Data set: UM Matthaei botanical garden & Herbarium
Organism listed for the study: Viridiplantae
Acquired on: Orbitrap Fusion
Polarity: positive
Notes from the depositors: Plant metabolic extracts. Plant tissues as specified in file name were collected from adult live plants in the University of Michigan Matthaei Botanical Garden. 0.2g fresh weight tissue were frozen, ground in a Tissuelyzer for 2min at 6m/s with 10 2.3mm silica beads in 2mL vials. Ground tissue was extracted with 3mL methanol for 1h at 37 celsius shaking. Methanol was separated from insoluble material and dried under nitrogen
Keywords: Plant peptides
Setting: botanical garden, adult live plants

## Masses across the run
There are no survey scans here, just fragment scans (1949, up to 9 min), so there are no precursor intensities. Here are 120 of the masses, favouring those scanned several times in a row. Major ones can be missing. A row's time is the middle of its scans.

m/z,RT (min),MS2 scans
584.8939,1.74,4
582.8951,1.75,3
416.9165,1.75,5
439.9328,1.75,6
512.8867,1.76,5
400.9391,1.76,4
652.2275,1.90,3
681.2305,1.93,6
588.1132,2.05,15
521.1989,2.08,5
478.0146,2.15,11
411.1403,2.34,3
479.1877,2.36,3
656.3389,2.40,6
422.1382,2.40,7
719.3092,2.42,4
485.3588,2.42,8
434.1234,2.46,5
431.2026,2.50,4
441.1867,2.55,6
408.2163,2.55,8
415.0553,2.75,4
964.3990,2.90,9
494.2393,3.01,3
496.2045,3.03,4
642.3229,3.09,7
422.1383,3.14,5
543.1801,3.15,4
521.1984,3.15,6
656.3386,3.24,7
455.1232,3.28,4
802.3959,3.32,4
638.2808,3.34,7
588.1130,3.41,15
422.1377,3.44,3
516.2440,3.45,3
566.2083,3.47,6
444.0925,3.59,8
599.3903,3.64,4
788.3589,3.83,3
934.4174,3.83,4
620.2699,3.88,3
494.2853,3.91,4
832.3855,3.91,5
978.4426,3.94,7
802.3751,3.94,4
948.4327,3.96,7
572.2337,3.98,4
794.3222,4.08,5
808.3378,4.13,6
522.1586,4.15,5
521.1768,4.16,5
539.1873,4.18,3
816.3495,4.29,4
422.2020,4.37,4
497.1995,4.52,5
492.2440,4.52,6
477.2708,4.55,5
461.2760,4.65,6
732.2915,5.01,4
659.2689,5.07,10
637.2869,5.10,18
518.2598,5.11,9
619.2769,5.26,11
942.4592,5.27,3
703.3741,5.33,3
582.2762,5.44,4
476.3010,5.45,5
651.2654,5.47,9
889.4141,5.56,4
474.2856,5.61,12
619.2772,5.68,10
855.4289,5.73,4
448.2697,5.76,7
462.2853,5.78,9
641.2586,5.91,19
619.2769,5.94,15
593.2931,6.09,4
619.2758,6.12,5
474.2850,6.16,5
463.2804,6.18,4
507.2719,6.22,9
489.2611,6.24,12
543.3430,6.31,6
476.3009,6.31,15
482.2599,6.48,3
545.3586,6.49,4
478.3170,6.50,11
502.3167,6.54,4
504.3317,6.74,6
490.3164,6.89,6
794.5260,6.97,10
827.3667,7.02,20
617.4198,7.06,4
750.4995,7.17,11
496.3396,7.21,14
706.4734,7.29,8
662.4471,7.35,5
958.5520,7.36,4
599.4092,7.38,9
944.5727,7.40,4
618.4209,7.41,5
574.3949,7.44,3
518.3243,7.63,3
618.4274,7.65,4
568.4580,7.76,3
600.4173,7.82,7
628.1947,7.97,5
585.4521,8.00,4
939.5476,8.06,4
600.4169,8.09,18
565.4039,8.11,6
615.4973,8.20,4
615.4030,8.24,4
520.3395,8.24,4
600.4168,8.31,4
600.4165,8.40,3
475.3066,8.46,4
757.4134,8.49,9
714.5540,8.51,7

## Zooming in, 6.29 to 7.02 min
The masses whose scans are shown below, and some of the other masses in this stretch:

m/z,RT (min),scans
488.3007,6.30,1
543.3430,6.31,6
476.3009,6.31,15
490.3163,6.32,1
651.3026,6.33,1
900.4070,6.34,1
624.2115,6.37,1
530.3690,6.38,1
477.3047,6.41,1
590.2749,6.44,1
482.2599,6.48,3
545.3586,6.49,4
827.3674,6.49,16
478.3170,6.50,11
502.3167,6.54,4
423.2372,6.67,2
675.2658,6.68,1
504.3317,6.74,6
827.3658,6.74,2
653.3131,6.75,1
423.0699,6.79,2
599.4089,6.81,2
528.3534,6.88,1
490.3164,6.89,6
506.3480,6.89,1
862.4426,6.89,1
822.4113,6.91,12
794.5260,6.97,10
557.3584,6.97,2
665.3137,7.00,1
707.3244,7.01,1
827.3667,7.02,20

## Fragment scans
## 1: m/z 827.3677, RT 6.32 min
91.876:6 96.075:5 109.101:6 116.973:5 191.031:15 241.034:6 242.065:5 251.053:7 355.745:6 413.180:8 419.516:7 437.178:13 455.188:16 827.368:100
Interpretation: The ion is C38H60NaO18+. (p = 0.95).
Peaks:
109.101 = C8H13+
191.031 = C8H8NaO4+
241.034 = C10H9O7+
251.053 = C10H12NaO6+
437.178 = C20H30NaO9+
827.368 = C38H60NaO18+ (precursor)

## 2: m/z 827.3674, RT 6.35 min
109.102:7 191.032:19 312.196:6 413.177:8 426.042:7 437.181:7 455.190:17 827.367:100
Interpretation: C38H60NaO18+; most likely C38H60O18 as [M+Na]+. No structure assigned. (p = 0.72).
Peaks:
109.102 = C8H13+
191.032 = C8H8NaO4+
426.042 = C15H15NaO13+•
437.181 = C22H29O9+
455.190 = C20H32NaO10+
827.367 = C38H60NaO18+ (precursor)

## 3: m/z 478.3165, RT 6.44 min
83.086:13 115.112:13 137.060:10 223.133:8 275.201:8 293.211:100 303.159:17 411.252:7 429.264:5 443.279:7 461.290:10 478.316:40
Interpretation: Best ion formula, uncertain: C27H44NO6+. (p = 0.77).
Peaks:
83.086 = C6H11+
115.112 = C7H15O+
137.060 = C8H9O2+
223.133 = C13H19O3+
275.201 = C18H27O2+
293.211 = C18H29O3+ (C9H15NO3 lost)
303.159 = C18H23O4+ (C9H21NO2 lost)
411.252 = C26H35O4+
429.264 = C26H37O5+
443.279 = C27H39O5+ (H2O + NH3 lost)
461.290 = C27H41O6+ (NH3 lost)
478.316 = C27H44NO6+ (precursor)

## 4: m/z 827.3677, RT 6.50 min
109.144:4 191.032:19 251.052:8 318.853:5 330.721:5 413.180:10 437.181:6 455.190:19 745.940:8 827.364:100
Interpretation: C38H60NaO18+; most likely C38H60O18 as [M+Na]+. No structure assigned. (p = 0.81).
Peaks:
191.032 = C8H8NaO4+
413.180 = C18H30NaO9+
437.181 = C22H29O9+
455.190 = C20H32NaO10+
827.364 = C38H60NaO18+ (precursor)

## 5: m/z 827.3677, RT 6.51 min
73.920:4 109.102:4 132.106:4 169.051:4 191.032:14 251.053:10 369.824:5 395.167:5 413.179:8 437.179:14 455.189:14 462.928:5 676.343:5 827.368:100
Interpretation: C38H60NaO18+; most likely C38H60O18 as [M+Na]+. No structure assigned. (p = 0.83).
Peaks:
109.102 = C8H13+
191.032 = C8H8NaO4+
251.053 = C10H12NaO6+
395.167 = C18H28NaO8+
413.179 = C18H30NaO9+
437.179 = C20H30NaO9+
455.189 = C20H32NaO10+
676.343 = C34H53NaO12+•
827.368 = C38H60NaO18+ (precursor)

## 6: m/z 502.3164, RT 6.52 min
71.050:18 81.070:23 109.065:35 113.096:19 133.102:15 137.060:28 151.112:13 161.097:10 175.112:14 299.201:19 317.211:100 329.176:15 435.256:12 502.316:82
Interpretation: C29H44NO6+; most likely C29H40O6 as [M+NH4]+. No structure assigned. (p = 0.84).
Peaks:
71.050 = C4H7O+
81.070 = C6H9+
109.065 = C7H9O+
113.096 = C7H13O+
133.102 = C10H13+
137.060 = C8H9O2+
151.112 = C10H15O+
161.097 = C11H13O+
175.112 = C12H15O+
299.201 = C20H27O2+
317.211 = C20H29O3+ (C9H15NO3 lost)
329.176 = C20H25O4+ (C9H19NO2 lost)
502.316 = C29H44NO6+ (precursor)

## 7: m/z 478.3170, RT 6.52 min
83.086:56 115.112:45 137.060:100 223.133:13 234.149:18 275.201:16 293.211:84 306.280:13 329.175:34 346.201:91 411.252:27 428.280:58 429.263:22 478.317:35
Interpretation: Best ion formula, uncertain: C27H44NO6+. A better scan would help confirm this. (p = 0.75).
Peaks:
83.086 = C6H11+
115.112 = C7H15O+
137.060 = C8H9O2+
223.133 = C13H19O3+
234.149 = C14H20NO2+
275.201 = C18H27O2+
293.211 = C18H29O3+ (C9H15NO3 lost)
306.280 = C20H36NO+ (C7H8O5 lost)
346.201 = C20H28NO4+ (C7H16O2 lost)
428.280 = C26H38NO4+
429.263 = C26H37O5+
478.317 = C27H44NO6+ (precursor)

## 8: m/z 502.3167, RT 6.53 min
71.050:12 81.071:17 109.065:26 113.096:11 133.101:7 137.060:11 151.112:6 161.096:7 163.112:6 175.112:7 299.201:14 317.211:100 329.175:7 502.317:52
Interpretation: The ion is C29H44NO6+. (p = 0.94).
Peaks:
71.050 = C4H7O+
81.071 = C6H9+
109.065 = C7H9O+
113.096 = C7H13O+
133.101 = C10H13+
137.060 = C8H9O2+
151.112 = C10H15O+
161.096 = C11H13O+
163.112 = C11H15O+
175.112 = C12H15O+
299.201 = C20H27O2+
317.211 = C20H29O3+ (C9H15NO3 lost)
329.175 = C20H25O4+ (C9H19NO2 lost)
502.317 = C29H44NO6+ (precursor)

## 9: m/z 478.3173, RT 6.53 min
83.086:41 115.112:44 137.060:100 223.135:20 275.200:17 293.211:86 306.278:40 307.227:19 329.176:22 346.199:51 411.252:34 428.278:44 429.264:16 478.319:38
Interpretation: Best ion formula, uncertain: C27H44NO6+. A better scan would help confirm this. (p = 0.75).
Peaks:
83.086 = C6H11+
115.112 = C7H15O+
137.060 = C8H9O2+
275.200 = C18H27O2+
293.211 = C18H29O3+ (C9H15NO3 lost)
307.227 = C19H31O3+ (C8H13NO3 lost)
429.264 = C26H37O5+
478.319 = C27H44NO6+ (precursor)

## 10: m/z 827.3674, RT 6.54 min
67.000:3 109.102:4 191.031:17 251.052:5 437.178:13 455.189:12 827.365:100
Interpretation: C38H60NaO18+; most likely C38H60O18 as [M+Na]+. No structure assigned. (p = 0.83).
Peaks:
109.102 = C8H13+
191.031 = C8H8NaO4+
437.178 = C20H30NaO9+
455.189 = C20H32NaO10+
827.365 = C38H60NaO18+ (precursor)

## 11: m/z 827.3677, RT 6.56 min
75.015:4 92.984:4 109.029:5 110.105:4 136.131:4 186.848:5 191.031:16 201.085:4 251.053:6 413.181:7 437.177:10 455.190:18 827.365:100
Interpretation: C38H60NaO18+; most likely C38H60O18 as [M+Na]+. No structure assigned. (p = 0.81).
Peaks:
109.029 = C6H5O2+
191.031 = C8H8NaO4+
251.053 = C10H12NaO6+
413.181 = C20H29O9+
437.177 = C29H25O4+
455.190 = C20H32NaO10+
827.365 = C38H60NaO18+ (precursor)

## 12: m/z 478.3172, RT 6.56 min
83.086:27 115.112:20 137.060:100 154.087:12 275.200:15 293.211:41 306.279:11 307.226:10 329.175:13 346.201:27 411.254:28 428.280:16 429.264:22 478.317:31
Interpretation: Best ion formula, uncertain: C27H44NO6+. A better scan would help confirm this. (p = 0.72).
Peaks:
83.086 = C6H11+
115.112 = C7H15O+
137.060 = C8H9O2+
154.087 = C8H12NO2+
275.200 = C18H27O2+
293.211 = C18H29O3+ (C9H15NO3 lost)
306.279 = C20H36NO+ (C7H8O5 lost)
346.201 = C20H28NO4+ (C7H16O2 lost)
411.254 = C26H35O4+
428.280 = C26H38NO4+
429.264 = C26H37O5+
478.317 = C27H44NO6+ (precursor)

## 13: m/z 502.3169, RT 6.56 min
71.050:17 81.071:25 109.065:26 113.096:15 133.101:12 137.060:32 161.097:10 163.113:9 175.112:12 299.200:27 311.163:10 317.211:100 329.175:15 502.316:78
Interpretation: C29H44NO6+; most likely C29H40O6 as [M+NH4]+. No structure assigned. (p = 0.83).
Peaks:
71.050 = C4H7O+
81.071 = C6H9+
109.065 = C7H9O+
113.096 = C7H13O+
133.101 = C10H13+
137.060 = C8H9O2+
161.097 = C11H13O+
163.113 = C11H15O+
175.112 = C12H15O+
317.211 = C20H29O3+ (C9H15NO3 lost)
329.175 = C20H25O4+ (C9H19NO2 lost)
502.316 = C29H44NO6+ (precursor)

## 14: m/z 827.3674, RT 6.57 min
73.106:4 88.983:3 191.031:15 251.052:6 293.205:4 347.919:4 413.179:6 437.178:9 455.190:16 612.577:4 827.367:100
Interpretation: C38H60NaO18+; most likely C38H60O18 as [M+Na]+. No structure assigned. (p = 0.81).
Peaks:
191.031 = C8H8NaO4+
413.179 = C18H30NaO9+
437.178 = C20H30NaO9+
455.190 = C20H32NaO10+
827.367 = C38H60NaO18+ (precursor)

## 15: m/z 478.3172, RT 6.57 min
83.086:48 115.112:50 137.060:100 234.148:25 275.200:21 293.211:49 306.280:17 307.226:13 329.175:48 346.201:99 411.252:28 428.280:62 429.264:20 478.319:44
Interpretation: Best ion formula, uncertain: C27H44NO6+. A better scan would help confirm this. (p = 0.72).
Peaks:
83.086 = C6H11+
115.112 = C7H15O+
137.060 = C8H9O2+
234.148 = C14H20NO2+
293.211 = C18H29O3+ (C9H15NO3 lost)
306.280 = C20H36NO+ (C7H8O5 lost)
346.201 = C20H28NO4+ (C7H16O2 lost)
411.252 = C26H35O4+
428.280 = C26H38NO4+
429.264 = C26H37O5+
478.319 = C27H44NO6+ (precursor)

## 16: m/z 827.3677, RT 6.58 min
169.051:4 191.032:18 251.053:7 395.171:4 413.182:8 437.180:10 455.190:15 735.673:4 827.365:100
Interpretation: C38H60NaO18+; most likely C38H60O18 as [M+Na]+. No structure assigned. (p = 0.85).
Peaks:
169.051 = C8H9O4+
191.032 = C8H8NaO4+
251.053 = C10H12NaO6+
395.171 = C20H27O8+
413.182 = C20H29O9+
437.180 = C22H29O9+
455.190 = C20H32NaO10+
827.365 = C38H60NaO18+ (precursor)

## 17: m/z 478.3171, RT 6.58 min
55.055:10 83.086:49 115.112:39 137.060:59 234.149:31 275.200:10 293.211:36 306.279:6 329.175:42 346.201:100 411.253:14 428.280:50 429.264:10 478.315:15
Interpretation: Best ion formula, uncertain: C27H44NO6+. A better scan would help confirm this. (p = 0.71).
Peaks:
55.055 = C4H7+
83.086 = C6H11+
115.112 = C7H15O+
137.060 = C8H9O2+
234.149 = C14H20NO2+
275.200 = C18H27O2+
293.211 = C18H29O3+ (C9H15NO3 lost)
306.279 = C20H36NO+ (C7H8O5 lost)
346.201 = C20H28NO4+ (C7H16O2 lost)
411.253 = C26H35O4+
428.280 = C26H38NO4+
429.264 = C26H37O5+
478.315 = C27H44NO6+ (precursor)

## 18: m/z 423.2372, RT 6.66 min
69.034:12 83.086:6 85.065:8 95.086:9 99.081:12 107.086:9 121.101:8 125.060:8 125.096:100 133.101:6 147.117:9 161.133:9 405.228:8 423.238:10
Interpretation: Best ion formula, uncertain: C23H35O7+. (p = 0.65).
Peaks:
69.034 = C4H5O+
83.086 = C6H11+
85.065 = C5H9O+
95.086 = C7H11+
99.081 = C6H11O+
107.086 = C8H11+
121.101 = C9H13+
125.060 = C7H9O2+
125.096 = C8H13O+
133.101 = C10H13+
147.117 = C11H15+
161.133 = C12H17+
405.228 = C23H33O6+ (H2O lost)
423.238 = C23H35O7+ (precursor)

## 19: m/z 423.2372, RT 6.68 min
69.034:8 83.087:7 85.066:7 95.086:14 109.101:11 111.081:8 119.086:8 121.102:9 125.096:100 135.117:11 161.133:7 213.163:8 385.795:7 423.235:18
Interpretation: Best ion formula, uncertain: C23H35O7+. (p = 0.65).
Peaks:
69.034 = C4H5O+
83.087 = C6H11+
85.066 = C5H9O+
95.086 = C7H11+
109.101 = C8H13+
111.081 = C7H11O+
119.086 = C9H11+
121.102 = C9H13+
125.096 = C8H13O+
135.117 = C10H15+
161.133 = C12H17+
213.163 = C16H21+
423.235 = C23H35O7+ (precursor)

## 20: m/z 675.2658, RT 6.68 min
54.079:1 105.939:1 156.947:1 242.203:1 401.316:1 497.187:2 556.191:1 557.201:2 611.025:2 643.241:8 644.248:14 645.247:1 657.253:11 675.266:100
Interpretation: Formula only (level 4): C34H41F2N2O8P, [M+H]+.
Peaks:
643.241 = C33H38F2N2O7P+ (CH4O lost)
644.248 = C33H39F2N2O7P+•
657.253 = C34H40F2N2O7P+ (H2O lost)
675.266 = C34H42F2N2O8P+ (precursor)

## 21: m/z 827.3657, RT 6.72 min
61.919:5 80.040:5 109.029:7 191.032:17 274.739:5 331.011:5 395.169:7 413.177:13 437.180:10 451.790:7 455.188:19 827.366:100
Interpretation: C38H60NaO18+; most likely C38H60O18 as [M+Na]+. No structure assigned. (p = 0.81).
Peaks:
109.029 = C6H5O2+
191.032 = C8H8NaO4+
395.169 = C18H28NaO8+
437.180 = C22H29O9+
455.188 = C20H32NaO10+
827.366 = C38H60NaO18+ (precursor)

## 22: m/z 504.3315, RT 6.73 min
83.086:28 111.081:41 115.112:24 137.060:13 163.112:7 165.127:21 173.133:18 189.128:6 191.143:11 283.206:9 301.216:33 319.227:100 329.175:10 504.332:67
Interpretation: The ion is C29H46NO6+. (p = 0.98).
Peaks:
83.086 = C6H11+
111.081 = C7H11O+
115.112 = C7H15O+
137.060 = C8H9O2+
163.112 = C11H15O+
165.127 = C11H17O+
173.133 = C13H17+
189.128 = C13H17O+
191.143 = C13H19O+
283.206 = C20H27O+
301.216 = C20H29O2+
319.227 = C20H31O3+ (C9H15NO3 lost)
329.175 = C20H25O4+ (C9H21NO2 lost)
504.332 = C29H46NO6+ (precursor)

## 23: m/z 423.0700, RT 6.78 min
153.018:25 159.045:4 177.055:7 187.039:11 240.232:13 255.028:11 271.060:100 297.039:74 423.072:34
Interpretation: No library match. Tentative formulas, best first: C17H16ClN4O7+ 0.19; C22H15O9+ 0.13. Low-mass fragments fit 153.018 C7H5O4+.

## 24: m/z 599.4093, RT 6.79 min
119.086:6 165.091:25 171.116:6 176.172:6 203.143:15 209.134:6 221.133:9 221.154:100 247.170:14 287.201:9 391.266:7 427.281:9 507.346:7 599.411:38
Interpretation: Best ion formula, uncertain: C40H55O4+. (p = 0.81).
Peaks:
119.086 = C9H11+
165.091 = C10H13O2+
171.116 = C13H15+
203.143 = C14H19O+
221.133 = C17H17+
221.154 = C14H21O2+
247.170 = C16H23O2+
287.201 = C19H27O2+
599.411 = C40H55O4+ (precursor)

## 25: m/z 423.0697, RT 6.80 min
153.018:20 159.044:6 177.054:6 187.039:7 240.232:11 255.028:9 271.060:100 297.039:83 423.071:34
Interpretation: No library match. Tentative formulas, best first: C20H16NaO9+ 0.15. Low-mass fragments fit 153.018 C7H5O4+.

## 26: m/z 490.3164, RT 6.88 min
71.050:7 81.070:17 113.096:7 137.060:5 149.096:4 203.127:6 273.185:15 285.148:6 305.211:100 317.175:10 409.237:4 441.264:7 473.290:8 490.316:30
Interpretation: Best ion formula, uncertain: C28H44NO6+. (p = 0.89).
Peaks:
71.050 = C4H7O+
81.070 = C6H9+
113.096 = C7H13O+
137.060 = C8H9O2+
149.096 = C10H13O+
203.127 = C10H19O4+
273.185 = C18H25O2+
285.148 = C18H21O3+
305.211 = C19H29O3+ (C9H15NO3 lost)
317.175 = C19H25O4+ (C9H19NO2 lost)
409.237 = C26H33O4+
441.264 = C27H37O5+
473.290 = C28H41O6+ (NH3 lost)
490.316 = C28H44NO6+ (precursor)

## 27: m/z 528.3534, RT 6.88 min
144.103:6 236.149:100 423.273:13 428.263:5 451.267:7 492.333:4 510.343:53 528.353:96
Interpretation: A weak lead: LDGTS 18:3;O2, C28H49NO8, [M+H]+. (p = 0.73).
Peaks:
144.103 = C7H14NO2+
236.149 = C10H22NO5+
492.333 = C28H46NO6+ (2 H2O lost)
510.343 = C28H48NO7+ (H2O lost)
528.353 = C28H50NO8+ (precursor)

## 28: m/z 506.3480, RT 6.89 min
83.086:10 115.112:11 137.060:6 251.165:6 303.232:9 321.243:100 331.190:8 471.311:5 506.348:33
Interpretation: Formula only (level 4): ion C29H48NO6+; adduct uncertain.
Peaks:
83.086 = C6H11+
115.112 = C7H15O+
137.060 = C8H9O2+
251.165 = C15H23O3+
303.232 = C20H31O2+
321.243 = C20H33O3+ (C9H15NO3 lost)
331.190 = C20H27O4+ (C9H21NO2 lost)
471.311 = C29H43O5+ (H2O + NH3 lost)
506.348 = C29H48NO6+ (precursor)

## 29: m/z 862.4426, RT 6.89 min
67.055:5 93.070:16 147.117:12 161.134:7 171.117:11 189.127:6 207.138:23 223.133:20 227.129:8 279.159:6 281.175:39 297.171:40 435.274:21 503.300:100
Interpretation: Best ion formula, uncertain: C41H68NO18+. (p = 0.81). Likely class: Steroids and steroid derivatives.
Peaks:
67.055 = C5H7+
93.070 = C7H9+
147.117 = C11H15+
161.134 = C12H17+
171.117 = C13H15+
189.127 = C13H17O+
207.138 = C13H19O2+
223.133 = C13H19O3+
227.129 = C12H19O4+
279.159 = C16H23O4+
281.175 = C16H25O4+
297.171 = C16H25O5+
435.274 = C25H39O6+
503.300 = C29H43O7+

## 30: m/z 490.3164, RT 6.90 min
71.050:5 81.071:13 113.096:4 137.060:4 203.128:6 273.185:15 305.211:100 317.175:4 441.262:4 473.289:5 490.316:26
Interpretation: C28H44NO6+; most likely C28H40O6 as [M+NH4]+. No structure assigned. (p = 0.75).
Peaks:
71.050 = C4H7O+
81.071 = C6H9+
113.096 = C7H13O+
137.060 = C8H9O2+
203.128 = C10H19O4+
273.185 = C18H25O2+
305.211 = C19H29O3+ (C9H15NO3 lost)
317.175 = C19H25O4+ (C9H19NO2 lost)
490.316 = C28H44NO6+ (precursor)

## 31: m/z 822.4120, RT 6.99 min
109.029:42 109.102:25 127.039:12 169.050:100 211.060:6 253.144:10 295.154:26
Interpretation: C38H64NO18+; most likely C38H60O18 as [M+NH4]+. No structure assigned. (p = 0.93).
Peaks:
109.029 = C6H5O2+
109.102 = C8H13+
127.039 = C6H7O3+
169.050 = C8H9O4+
211.060 = C10H11O5+
253.144 = C14H21O4+
295.154 = C16H23O5+

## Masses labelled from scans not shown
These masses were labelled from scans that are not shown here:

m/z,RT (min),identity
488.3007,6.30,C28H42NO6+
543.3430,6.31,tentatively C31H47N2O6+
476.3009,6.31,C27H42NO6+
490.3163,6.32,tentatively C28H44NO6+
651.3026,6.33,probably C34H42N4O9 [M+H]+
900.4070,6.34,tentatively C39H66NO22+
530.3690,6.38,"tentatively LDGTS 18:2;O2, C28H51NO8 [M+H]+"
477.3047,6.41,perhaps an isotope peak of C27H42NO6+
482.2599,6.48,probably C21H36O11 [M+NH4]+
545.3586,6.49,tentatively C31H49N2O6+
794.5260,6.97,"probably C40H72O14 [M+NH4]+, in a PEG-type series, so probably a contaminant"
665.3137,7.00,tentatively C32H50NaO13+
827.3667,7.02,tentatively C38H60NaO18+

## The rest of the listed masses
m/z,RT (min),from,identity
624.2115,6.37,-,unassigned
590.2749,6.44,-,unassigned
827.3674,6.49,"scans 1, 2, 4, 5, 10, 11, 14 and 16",probably C38H60O18 [M+Na]+
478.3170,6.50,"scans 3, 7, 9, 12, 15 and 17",tentatively C27H44NO6+
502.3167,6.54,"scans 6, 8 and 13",probably C29H40O6 [M+NH4]+
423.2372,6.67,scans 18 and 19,tentatively C23H35O7+
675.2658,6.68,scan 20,probably C34H41F2N2O8P [M+H]+
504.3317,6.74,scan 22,C29H46NO6+
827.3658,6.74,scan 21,probably C38H60O18 [M+Na]+
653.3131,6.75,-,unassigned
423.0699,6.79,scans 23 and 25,unassigned
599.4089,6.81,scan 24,tentatively C40H55O4+
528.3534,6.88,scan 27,"tentatively LDGTS 18:3;O2, C28H49NO8 [M+H]+"
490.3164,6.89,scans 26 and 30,probably C28H40O6 [M+NH4]+
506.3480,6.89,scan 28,C29H48NO6+
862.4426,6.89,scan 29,tentatively C41H68NO18+
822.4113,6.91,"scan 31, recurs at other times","probably C38H60O18 [M+NH4]+ (perhaps background, or a peak's tail)"
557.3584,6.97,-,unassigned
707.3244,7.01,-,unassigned